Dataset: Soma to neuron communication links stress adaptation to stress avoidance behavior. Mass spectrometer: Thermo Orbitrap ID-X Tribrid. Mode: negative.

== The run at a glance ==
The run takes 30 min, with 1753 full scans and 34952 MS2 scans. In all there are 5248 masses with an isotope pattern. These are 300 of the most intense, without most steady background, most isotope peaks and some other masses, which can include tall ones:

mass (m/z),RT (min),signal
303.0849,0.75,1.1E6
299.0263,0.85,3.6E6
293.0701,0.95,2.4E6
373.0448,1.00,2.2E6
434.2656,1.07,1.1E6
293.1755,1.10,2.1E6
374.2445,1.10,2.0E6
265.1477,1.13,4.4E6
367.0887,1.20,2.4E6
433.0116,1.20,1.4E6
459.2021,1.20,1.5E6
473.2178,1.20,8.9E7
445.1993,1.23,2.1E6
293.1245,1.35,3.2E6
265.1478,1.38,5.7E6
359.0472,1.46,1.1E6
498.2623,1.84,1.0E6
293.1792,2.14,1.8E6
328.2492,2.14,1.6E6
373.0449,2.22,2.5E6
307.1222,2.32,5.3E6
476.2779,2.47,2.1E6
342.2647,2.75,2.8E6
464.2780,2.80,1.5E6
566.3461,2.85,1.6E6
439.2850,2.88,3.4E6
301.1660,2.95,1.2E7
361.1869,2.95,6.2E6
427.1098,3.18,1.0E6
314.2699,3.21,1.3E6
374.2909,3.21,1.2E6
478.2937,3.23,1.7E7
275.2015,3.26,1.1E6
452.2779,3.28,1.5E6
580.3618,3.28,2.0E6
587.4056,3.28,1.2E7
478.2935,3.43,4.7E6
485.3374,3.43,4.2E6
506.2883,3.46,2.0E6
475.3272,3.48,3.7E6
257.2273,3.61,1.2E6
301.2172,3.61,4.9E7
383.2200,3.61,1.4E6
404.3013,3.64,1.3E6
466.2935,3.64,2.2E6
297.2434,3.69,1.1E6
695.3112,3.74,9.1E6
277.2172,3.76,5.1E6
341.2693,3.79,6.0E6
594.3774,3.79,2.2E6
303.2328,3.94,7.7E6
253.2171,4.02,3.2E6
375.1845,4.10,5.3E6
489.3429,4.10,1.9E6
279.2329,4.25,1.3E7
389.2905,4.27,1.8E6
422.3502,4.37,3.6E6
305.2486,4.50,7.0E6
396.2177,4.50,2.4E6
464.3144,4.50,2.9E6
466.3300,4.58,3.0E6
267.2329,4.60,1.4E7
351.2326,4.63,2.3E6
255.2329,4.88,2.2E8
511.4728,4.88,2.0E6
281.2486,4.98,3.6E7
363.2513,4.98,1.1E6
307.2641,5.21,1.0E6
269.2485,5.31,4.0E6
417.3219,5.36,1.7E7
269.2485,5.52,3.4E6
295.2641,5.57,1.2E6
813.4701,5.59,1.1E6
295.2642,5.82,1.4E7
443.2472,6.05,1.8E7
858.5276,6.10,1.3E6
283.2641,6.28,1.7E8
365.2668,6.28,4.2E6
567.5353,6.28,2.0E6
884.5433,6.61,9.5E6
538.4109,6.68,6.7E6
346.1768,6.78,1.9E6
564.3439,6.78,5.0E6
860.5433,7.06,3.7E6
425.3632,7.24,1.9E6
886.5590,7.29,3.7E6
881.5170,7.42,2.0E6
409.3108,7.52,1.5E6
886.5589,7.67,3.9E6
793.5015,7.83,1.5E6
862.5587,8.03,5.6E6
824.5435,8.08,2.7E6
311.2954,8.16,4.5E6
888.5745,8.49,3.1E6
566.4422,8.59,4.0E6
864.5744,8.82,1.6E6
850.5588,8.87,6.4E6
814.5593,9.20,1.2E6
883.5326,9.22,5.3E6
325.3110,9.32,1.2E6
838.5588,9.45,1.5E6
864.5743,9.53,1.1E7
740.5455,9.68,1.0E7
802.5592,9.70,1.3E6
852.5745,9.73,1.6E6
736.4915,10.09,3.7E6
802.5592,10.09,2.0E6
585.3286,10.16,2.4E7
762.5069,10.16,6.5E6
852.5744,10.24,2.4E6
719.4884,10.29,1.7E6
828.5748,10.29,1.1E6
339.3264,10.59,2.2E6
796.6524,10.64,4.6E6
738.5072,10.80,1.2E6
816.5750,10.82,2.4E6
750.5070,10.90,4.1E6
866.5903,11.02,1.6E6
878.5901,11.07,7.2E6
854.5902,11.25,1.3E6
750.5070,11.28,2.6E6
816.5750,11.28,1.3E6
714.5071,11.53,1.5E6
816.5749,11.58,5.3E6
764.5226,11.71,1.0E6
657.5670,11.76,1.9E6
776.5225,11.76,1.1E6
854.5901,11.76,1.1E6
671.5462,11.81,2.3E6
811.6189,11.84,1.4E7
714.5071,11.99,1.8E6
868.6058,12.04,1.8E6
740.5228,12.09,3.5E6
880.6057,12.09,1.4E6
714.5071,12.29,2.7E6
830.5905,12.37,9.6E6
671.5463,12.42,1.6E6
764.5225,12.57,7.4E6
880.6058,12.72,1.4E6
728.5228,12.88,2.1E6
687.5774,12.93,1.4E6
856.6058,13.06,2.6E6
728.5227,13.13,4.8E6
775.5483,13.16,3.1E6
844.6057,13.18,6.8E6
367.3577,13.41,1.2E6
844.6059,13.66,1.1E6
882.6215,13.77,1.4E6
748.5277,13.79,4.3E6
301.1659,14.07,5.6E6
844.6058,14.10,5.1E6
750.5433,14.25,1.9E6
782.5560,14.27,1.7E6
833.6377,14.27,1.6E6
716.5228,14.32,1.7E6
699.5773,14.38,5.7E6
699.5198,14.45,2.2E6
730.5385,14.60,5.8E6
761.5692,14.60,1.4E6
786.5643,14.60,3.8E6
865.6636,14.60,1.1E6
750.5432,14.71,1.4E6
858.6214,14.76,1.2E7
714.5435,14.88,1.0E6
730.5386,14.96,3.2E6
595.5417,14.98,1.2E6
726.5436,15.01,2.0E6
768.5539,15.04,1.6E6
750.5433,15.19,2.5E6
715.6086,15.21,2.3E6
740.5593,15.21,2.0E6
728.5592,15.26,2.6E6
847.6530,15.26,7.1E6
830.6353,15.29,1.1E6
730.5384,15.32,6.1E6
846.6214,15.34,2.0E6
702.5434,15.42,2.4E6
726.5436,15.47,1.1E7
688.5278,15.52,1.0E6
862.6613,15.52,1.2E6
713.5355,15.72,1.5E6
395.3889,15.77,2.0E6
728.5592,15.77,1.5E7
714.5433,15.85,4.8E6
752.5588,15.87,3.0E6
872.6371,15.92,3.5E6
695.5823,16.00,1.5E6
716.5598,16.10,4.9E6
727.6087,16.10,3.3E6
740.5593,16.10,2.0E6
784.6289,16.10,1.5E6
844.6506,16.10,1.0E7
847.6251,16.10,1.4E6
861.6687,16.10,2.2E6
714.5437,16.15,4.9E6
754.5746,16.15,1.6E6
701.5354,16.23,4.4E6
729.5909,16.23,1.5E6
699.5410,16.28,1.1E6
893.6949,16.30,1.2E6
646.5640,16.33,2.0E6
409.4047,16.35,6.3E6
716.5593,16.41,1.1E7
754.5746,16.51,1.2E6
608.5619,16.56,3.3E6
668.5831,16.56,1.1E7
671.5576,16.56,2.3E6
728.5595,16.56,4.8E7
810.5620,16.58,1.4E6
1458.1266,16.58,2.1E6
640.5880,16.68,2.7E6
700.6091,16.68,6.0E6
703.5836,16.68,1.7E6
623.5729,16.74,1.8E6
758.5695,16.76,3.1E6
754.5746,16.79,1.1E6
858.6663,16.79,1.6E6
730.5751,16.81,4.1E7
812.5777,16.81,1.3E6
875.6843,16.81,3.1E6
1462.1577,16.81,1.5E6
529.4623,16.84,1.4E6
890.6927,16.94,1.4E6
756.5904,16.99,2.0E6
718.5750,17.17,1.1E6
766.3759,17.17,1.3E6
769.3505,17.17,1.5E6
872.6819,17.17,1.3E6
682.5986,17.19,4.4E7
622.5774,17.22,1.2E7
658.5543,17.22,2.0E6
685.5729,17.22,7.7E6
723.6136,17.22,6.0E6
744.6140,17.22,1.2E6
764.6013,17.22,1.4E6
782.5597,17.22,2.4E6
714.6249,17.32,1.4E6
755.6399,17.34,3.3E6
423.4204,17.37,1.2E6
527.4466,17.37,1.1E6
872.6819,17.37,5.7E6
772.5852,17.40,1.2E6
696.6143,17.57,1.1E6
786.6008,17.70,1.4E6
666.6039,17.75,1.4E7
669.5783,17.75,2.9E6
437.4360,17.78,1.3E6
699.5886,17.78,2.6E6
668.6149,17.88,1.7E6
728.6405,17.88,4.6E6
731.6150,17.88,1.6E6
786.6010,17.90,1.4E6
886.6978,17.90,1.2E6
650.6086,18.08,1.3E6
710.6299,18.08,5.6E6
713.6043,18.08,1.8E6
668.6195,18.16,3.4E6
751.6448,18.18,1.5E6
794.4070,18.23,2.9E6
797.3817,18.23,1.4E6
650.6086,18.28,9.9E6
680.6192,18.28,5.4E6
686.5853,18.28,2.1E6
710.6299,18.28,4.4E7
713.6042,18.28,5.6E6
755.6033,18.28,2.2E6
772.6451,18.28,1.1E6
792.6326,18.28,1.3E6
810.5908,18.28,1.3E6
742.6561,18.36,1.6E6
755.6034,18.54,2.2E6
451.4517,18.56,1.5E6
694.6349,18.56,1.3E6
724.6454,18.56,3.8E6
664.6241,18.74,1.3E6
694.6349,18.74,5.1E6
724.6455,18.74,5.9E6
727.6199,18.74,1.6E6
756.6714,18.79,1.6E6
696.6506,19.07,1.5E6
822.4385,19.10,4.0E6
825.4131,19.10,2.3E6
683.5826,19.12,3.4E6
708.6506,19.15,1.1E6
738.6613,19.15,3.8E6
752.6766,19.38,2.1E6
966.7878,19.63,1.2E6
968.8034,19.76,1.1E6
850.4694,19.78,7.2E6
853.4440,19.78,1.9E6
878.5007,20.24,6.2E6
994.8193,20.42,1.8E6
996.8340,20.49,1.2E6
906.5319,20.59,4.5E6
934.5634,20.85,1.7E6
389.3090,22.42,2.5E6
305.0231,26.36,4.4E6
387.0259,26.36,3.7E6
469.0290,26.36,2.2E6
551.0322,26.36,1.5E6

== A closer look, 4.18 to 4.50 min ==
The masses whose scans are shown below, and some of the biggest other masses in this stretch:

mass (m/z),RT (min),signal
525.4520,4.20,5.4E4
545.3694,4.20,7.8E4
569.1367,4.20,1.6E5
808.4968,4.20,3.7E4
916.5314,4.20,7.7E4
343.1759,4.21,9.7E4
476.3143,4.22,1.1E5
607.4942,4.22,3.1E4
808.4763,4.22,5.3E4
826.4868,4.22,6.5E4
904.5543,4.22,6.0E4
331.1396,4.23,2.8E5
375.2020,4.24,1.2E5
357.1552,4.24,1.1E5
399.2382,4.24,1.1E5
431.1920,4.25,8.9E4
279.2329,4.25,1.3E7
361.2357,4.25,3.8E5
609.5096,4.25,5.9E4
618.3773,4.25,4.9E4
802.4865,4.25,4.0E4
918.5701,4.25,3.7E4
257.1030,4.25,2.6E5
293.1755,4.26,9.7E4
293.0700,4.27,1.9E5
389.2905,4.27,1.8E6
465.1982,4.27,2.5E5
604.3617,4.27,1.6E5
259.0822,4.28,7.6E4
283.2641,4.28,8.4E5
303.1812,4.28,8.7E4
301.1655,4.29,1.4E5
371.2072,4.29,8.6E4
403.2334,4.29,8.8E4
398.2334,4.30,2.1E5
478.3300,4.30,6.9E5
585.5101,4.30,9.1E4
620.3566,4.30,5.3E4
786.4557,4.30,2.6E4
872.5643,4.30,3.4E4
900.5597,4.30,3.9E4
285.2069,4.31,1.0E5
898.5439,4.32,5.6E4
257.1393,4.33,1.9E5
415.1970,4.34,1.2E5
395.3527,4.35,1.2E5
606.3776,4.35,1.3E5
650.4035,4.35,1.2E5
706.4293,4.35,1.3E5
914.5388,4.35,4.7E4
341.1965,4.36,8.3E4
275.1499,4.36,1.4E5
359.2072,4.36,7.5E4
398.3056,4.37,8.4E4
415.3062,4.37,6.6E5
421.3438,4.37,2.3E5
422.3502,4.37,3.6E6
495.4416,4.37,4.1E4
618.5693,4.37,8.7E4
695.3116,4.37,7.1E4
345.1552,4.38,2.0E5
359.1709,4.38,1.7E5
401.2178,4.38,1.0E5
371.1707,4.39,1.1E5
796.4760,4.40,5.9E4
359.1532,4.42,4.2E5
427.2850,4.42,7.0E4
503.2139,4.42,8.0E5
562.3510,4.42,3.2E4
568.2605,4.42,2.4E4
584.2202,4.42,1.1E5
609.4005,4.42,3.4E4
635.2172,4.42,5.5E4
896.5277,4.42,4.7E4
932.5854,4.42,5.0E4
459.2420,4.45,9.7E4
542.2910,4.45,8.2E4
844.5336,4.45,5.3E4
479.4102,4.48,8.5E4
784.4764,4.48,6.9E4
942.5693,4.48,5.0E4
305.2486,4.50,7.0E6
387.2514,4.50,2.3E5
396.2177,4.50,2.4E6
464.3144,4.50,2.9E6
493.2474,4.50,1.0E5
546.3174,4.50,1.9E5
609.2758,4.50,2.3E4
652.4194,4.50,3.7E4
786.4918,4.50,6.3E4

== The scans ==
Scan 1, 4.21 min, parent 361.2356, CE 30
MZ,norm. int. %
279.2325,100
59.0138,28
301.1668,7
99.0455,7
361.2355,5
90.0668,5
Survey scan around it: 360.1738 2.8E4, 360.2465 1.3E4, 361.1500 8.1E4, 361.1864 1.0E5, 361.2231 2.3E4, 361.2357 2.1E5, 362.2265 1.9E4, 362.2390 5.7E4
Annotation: No annotation.

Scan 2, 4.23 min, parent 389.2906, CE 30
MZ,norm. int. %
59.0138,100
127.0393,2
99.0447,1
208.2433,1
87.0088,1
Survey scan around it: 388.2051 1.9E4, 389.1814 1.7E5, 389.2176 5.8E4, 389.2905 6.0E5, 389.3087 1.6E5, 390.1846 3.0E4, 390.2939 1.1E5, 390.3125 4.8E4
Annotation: The ion is C21H41O6-. Estimated probability 0.97.

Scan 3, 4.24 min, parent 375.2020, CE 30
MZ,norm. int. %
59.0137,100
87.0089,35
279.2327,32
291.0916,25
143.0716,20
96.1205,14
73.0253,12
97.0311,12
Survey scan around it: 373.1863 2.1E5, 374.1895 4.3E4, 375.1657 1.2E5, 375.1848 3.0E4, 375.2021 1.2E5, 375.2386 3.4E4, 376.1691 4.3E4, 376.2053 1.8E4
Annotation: The ion is C18H31O8-. This ion alone may not settle the call. Estimated probability 0.95.

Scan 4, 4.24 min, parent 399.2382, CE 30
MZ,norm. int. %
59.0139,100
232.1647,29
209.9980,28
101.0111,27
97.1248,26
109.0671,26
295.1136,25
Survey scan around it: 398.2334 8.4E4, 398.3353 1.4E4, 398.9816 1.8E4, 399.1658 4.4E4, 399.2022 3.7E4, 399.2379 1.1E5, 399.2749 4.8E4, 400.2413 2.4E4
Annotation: Ion formula probably C21H35O7-. The spectrum may be mixed.

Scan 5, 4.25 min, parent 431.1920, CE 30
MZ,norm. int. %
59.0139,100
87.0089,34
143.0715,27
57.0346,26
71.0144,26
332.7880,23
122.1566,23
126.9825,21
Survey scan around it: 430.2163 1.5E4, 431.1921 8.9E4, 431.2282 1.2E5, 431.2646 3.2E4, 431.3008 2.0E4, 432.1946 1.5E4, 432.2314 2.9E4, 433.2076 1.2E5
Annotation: Assigned product ions: 143.0715 C7H11O3-, 87.0089 C3H3O3-, 59.0139 C2H3O2-, 57.0346 C3H5O-. The ion is C20H31O10-. Estimated probability 0.95.

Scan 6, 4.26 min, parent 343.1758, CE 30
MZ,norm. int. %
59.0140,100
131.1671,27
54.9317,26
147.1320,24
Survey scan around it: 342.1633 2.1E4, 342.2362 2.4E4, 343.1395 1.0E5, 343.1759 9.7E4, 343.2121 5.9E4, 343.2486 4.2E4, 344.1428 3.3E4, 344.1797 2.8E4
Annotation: The ion is C17H27O7-. Estimated probability 0.92.

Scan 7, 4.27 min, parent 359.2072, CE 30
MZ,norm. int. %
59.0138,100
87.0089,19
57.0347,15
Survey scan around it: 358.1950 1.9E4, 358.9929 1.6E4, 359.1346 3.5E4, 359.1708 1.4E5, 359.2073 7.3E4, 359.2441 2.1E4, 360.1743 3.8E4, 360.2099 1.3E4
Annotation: The ion is C18H31O7-. Estimated probability 0.98.

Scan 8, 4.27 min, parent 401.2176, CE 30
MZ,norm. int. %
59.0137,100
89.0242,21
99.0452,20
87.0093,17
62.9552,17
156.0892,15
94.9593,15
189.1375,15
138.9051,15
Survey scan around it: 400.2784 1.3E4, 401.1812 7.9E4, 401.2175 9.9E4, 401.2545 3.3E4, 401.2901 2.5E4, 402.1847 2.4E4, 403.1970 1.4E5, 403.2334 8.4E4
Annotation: Assigned product ions: 99.0452 C5H7O2-, 89.0242 C3H5O3-, 87.0093 C3H3O3-, 59.0137 C2H3O2-. The ion is C20H33O8-. Estimated probability 0.99.

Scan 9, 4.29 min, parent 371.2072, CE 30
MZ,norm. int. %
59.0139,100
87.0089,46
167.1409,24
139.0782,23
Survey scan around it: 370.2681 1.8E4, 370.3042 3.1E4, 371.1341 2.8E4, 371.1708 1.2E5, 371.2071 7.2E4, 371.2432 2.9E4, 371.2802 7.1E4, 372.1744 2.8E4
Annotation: Assigned product ions: 87.0089 C3H3O3-, 59.0139 C2H3O2-. The ion is C19H31O7-. Estimated probability 0.93.

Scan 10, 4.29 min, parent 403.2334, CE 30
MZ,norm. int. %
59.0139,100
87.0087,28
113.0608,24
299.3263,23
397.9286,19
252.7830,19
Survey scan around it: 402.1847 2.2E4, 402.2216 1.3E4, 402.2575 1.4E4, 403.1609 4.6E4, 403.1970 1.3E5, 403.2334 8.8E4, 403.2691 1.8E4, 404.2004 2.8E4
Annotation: Assigned product ions: 113.0608 C6H9O2-, 87.0087 C3H3O3-, 59.0139 C2H3O2-. The ion is C20H35O8-. Estimated probability 0.97.

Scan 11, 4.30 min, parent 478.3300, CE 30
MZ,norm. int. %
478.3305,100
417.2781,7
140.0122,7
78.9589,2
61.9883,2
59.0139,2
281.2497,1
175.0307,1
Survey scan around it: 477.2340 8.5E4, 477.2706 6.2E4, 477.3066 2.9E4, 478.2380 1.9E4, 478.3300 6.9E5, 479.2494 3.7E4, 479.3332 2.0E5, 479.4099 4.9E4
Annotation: Peaks explained: 417.2781 C22H42O5P-, 140.0122 C2H7NO4P-, 78.9589 O3P-, 59.0139 C2H3O2-. The ion is C24H49NO6P-. Estimated probability 0.98. Class: Glycerophospholipids.

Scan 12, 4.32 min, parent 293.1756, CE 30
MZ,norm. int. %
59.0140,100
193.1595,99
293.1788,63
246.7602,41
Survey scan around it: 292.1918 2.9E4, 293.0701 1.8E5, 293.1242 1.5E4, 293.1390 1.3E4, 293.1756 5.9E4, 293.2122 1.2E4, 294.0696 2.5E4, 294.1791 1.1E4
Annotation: Peaks explained: 193.1595 C13H21O-, 59.0140 C2H3O2-. The ion is C17H25O4-. Estimated probability 0.98.

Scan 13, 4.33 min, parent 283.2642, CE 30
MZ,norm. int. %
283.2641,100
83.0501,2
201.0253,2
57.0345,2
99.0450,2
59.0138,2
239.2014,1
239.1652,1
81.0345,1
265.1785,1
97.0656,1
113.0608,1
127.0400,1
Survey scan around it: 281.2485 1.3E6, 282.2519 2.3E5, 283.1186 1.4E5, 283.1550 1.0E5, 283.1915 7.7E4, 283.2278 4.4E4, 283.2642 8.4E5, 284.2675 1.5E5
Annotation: Assigned ions: 83.0501 C5H7O-, 57.0345 C3H5O-. Ion C18H35O2-, likely [M-H]- of C18H36O2; structure open. Estimated probability 0.92. Class: Fatty Acyls.

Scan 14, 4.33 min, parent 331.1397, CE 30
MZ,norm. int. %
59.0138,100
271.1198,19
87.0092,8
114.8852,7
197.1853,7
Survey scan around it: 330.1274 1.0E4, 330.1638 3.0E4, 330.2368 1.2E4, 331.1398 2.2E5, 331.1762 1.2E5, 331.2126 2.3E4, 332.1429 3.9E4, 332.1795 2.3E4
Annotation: Peaks explained: 87.0092 C3H3O3-, 59.0138 C2H3O2-. The ion is C15H23O8-. Estimated probability 0.99.

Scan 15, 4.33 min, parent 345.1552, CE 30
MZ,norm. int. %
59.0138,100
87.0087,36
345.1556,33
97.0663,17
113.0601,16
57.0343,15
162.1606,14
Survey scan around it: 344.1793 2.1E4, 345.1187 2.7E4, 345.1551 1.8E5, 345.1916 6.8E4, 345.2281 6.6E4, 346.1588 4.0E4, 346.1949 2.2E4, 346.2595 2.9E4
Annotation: Fragment formulas: 113.0601 C6H9O2-, 97.0663 C6H9O-, 87.0087 C3H3O3-, 59.0138 C2H3O2-. The ion is C16H25O8-. Estimated probability 0.97.

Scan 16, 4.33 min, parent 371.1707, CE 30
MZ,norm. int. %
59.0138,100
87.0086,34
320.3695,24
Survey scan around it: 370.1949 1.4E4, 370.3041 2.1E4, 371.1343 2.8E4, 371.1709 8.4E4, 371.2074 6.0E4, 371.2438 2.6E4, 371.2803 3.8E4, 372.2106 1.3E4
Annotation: Fragments: 87.0086 C3H3O3-, 59.0138 C2H3O2-. The ion is C18H27O8-. Estimated probability 0.96.

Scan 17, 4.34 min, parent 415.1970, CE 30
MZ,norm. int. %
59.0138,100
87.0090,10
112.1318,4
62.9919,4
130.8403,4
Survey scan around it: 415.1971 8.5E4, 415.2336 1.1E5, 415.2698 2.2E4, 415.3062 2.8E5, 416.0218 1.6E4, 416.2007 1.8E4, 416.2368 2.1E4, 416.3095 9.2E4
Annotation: Peaks explained: 87.0090 C3H3O3-, 59.0138 C2H3O2-. The ion is C20H31O9-. Estimated probability 0.91.

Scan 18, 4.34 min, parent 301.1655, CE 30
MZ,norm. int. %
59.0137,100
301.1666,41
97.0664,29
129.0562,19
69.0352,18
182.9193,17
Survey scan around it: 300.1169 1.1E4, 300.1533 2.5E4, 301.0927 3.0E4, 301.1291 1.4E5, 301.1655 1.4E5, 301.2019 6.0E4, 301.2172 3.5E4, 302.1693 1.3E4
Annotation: Assigned product ions: 97.0664 C6H9O-, 59.0137 C2H3O2-. The ion is C15H25O6-. Estimated probability 0.94.

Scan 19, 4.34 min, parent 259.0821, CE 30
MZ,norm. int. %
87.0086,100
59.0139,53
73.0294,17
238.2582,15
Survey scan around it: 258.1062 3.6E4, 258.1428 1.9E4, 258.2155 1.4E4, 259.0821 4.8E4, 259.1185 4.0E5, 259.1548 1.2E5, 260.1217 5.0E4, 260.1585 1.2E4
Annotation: Assigned product ions: 87.0086 C3H3O3-, 59.0139 C2H3O2-. The ion is C11H15O7-. Estimated probability 0.99.

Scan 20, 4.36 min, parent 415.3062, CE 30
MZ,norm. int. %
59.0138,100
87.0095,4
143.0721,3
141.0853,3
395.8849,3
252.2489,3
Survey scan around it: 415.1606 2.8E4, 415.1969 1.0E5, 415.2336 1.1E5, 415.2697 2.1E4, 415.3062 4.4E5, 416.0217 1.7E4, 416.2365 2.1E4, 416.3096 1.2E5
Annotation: The ion is C23H43O6-. Estimated probability 0.94.

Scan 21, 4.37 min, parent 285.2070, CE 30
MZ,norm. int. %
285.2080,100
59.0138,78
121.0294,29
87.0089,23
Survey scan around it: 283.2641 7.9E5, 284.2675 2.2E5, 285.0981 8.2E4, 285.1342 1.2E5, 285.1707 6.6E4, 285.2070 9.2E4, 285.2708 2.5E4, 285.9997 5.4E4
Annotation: Assigned product ions: 121.0294 C7H5O2-, 87.0089 C3H3O3-, 59.0138 C2H3O2-. The ion is C16H29O4-. Estimated probability 1.00.

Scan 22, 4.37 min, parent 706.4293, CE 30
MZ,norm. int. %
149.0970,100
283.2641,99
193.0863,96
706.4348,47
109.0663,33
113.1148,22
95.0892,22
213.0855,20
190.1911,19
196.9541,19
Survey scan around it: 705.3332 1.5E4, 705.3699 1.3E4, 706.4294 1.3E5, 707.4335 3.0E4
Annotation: Unknown.

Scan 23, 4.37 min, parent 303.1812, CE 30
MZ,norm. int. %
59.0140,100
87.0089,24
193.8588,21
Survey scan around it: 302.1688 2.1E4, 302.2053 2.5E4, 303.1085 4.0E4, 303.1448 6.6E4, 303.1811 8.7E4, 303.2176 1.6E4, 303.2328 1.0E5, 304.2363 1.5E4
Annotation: The ion is C15H27O6-. Estimated probability 0.91.

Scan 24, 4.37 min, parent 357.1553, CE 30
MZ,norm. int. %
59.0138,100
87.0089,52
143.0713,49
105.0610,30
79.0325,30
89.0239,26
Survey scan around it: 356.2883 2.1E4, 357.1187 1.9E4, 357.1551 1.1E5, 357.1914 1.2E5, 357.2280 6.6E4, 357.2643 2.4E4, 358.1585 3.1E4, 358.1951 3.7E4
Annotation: Assigned product ions: 143.0713 C7H11O3-, 89.0239 C3H5O3-, 87.0089 C3H3O3-, 59.0138 C2H3O2-. The ion is C17H25O8-. Estimated probability 0.96.

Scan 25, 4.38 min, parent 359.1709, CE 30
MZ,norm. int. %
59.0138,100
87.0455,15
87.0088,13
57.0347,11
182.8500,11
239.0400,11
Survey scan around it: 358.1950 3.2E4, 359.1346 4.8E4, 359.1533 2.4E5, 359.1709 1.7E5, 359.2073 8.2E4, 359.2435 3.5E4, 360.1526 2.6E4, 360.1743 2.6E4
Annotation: Fragment formulas: 87.0455 C4H7O2-, 87.0088 C3H3O3-, 59.0138 C2H3O2-, 57.0347 C3H5O-. The ion is C17H27O8-. Estimated probability 0.99.

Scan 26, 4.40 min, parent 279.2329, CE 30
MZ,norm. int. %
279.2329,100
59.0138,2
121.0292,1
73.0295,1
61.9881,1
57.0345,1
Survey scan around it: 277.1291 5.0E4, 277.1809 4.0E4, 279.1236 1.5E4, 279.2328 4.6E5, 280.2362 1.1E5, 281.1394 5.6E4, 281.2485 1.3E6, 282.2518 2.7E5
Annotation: Assigned product ions: 73.0295 C3H5O2-, 59.0138 C2H3O2-. The ion is C18H31O2-. Estimated probability 0.90.

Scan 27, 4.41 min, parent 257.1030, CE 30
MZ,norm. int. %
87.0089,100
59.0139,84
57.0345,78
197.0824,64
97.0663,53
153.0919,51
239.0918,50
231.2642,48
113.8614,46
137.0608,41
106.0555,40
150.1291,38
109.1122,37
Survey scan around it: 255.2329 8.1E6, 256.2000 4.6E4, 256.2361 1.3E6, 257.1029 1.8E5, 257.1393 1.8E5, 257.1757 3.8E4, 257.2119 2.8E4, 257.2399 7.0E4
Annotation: Peaks explained: 197.0824 C10H13O4-, 87.0089 C3H3O3-, 59.0139 C2H3O2-, 57.0345 C3H5O-. The ion is C12H17O6-. Estimated probability 0.99.

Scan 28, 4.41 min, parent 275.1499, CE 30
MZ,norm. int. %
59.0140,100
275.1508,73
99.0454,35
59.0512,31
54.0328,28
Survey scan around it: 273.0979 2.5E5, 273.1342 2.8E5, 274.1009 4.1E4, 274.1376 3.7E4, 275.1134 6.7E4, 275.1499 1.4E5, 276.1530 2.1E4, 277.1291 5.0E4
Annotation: Fragment formulas: 99.0454 C5H7O2-, 59.0512 C3H7O-, 59.0140 C2H3O2-. The ion is C13H23O6-. Estimated probability 0.90.

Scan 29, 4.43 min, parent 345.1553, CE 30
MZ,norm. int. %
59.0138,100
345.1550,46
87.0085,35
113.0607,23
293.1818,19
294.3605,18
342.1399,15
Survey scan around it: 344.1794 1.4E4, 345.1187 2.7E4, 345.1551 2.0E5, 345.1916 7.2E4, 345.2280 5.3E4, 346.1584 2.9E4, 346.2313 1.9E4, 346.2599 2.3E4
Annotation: Peaks explained: 113.0607 C6H9O2-, 87.0085 C3H3O3-, 59.0138 C2H3O2-. The ion is C16H25O8-. Estimated probability 0.97.

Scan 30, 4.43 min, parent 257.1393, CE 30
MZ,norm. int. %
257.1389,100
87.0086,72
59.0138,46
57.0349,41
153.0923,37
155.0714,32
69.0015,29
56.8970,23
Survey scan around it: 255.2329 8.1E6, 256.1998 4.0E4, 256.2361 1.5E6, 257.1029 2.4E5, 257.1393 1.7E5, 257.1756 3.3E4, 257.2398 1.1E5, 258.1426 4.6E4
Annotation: The ion is C13H21O5-. Estimated probability 0.97.

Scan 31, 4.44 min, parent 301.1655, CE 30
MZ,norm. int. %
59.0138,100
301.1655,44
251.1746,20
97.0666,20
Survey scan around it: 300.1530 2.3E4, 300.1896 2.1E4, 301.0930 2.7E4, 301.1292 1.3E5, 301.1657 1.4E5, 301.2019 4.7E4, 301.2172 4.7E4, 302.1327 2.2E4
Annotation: The ion is C15H25O6-. Estimated probability 0.94.

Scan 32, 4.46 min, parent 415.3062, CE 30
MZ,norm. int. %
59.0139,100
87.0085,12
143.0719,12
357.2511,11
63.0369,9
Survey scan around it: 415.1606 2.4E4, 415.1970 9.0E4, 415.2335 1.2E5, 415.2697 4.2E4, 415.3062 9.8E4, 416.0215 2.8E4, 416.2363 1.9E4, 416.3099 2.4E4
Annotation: Peaks explained: 87.0085 C3H3O3-, 59.0139 C2H3O2-. The ion is C23H43O6-. Estimated probability 0.97.

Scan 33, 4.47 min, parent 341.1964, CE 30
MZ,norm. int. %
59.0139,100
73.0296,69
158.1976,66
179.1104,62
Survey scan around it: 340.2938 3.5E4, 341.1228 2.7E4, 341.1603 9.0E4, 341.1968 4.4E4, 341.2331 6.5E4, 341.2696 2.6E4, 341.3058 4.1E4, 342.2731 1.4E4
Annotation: Fragment formulas: 73.0296 C3H5O2-, 59.0139 C2H3O2-. The ion is C18H29O6-. Estimated probability 0.94.

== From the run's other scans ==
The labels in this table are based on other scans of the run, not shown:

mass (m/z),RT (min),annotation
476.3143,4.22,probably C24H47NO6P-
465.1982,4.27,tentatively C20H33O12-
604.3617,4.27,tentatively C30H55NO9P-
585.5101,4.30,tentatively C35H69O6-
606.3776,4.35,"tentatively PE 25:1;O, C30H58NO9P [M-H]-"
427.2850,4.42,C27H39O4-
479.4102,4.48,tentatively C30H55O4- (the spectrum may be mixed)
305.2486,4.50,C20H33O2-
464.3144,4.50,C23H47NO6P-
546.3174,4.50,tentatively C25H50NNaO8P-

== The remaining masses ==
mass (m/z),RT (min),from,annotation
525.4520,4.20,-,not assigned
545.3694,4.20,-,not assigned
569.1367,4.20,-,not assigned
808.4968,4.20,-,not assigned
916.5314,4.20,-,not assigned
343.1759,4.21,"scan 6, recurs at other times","C17H27O7- (perhaps background, or a peak's tail)"
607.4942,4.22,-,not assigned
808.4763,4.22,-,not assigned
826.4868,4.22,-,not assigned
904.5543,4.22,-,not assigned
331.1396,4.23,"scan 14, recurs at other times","C15H23O8- (perhaps background, or a peak's tail)"
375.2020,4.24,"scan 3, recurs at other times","probably C18H31O8- (perhaps background, or a peak's tail)"
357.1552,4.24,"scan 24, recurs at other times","C17H25O8- (perhaps background, or a peak's tail)"
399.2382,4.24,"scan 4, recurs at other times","tentatively C21H35O7- (the spectrum may be mixed) (perhaps background, or a peak's tail)"
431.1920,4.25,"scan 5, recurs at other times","C20H31O10- (perhaps background, or a peak's tail)"
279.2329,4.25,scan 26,C18H31O2-
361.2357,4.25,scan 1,not assigned
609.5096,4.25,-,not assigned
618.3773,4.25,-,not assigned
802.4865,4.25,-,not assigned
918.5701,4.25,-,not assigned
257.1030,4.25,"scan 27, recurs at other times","C12H17O6- (perhaps background, or a peak's tail)"
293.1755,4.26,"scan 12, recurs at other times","C17H25O4- (perhaps background, or a peak's tail)"
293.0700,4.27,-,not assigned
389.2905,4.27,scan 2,C21H41O6-
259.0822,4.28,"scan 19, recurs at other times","C11H15O7- (perhaps background, or a peak's tail)"
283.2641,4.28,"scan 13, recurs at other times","probably C18H36O2 [M-H]- (perhaps background, or a peak's tail)"
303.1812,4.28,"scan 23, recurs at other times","C15H27O6- (perhaps background, or a peak's tail)"
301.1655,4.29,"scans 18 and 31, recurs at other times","C15H25O6- (perhaps background, or a peak's tail)"
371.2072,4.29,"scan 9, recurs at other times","C19H31O7- (perhaps background, or a peak's tail)"
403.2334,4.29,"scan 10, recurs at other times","C20H35O8- (perhaps background, or a peak's tail)"
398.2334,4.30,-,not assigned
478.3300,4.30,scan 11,C24H49NO6P-
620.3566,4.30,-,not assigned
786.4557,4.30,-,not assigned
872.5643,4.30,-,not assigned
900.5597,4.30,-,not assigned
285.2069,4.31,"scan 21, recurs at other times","C16H29O4- (perhaps background, or a peak's tail)"
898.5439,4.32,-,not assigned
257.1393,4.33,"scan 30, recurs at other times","C13H21O5- (perhaps background, or a peak's tail)"
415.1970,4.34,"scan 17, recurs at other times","C20H31O9- (perhaps background, or a peak's tail)"
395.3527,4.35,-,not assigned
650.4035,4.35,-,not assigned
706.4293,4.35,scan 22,not assigned
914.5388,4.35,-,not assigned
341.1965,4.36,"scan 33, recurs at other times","C18H29O6- (perhaps background, or a peak's tail)"
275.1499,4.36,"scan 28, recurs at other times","C13H23O6- (perhaps background, or a peak's tail)"
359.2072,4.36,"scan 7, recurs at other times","C18H31O7- (perhaps background, or a peak's tail)"
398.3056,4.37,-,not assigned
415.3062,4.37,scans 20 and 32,C23H43O6-
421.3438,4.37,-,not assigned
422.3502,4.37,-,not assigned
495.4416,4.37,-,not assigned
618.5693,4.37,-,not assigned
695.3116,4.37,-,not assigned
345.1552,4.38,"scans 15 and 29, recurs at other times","C16H25O8- (perhaps background, or a peak's tail)"
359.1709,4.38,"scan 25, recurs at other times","C17H27O8- (perhaps background, or a peak's tail)"
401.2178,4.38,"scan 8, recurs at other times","C20H33O8- (perhaps background, or a peak's tail)"
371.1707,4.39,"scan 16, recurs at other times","C18H27O8- (perhaps background, or a peak's tail)"
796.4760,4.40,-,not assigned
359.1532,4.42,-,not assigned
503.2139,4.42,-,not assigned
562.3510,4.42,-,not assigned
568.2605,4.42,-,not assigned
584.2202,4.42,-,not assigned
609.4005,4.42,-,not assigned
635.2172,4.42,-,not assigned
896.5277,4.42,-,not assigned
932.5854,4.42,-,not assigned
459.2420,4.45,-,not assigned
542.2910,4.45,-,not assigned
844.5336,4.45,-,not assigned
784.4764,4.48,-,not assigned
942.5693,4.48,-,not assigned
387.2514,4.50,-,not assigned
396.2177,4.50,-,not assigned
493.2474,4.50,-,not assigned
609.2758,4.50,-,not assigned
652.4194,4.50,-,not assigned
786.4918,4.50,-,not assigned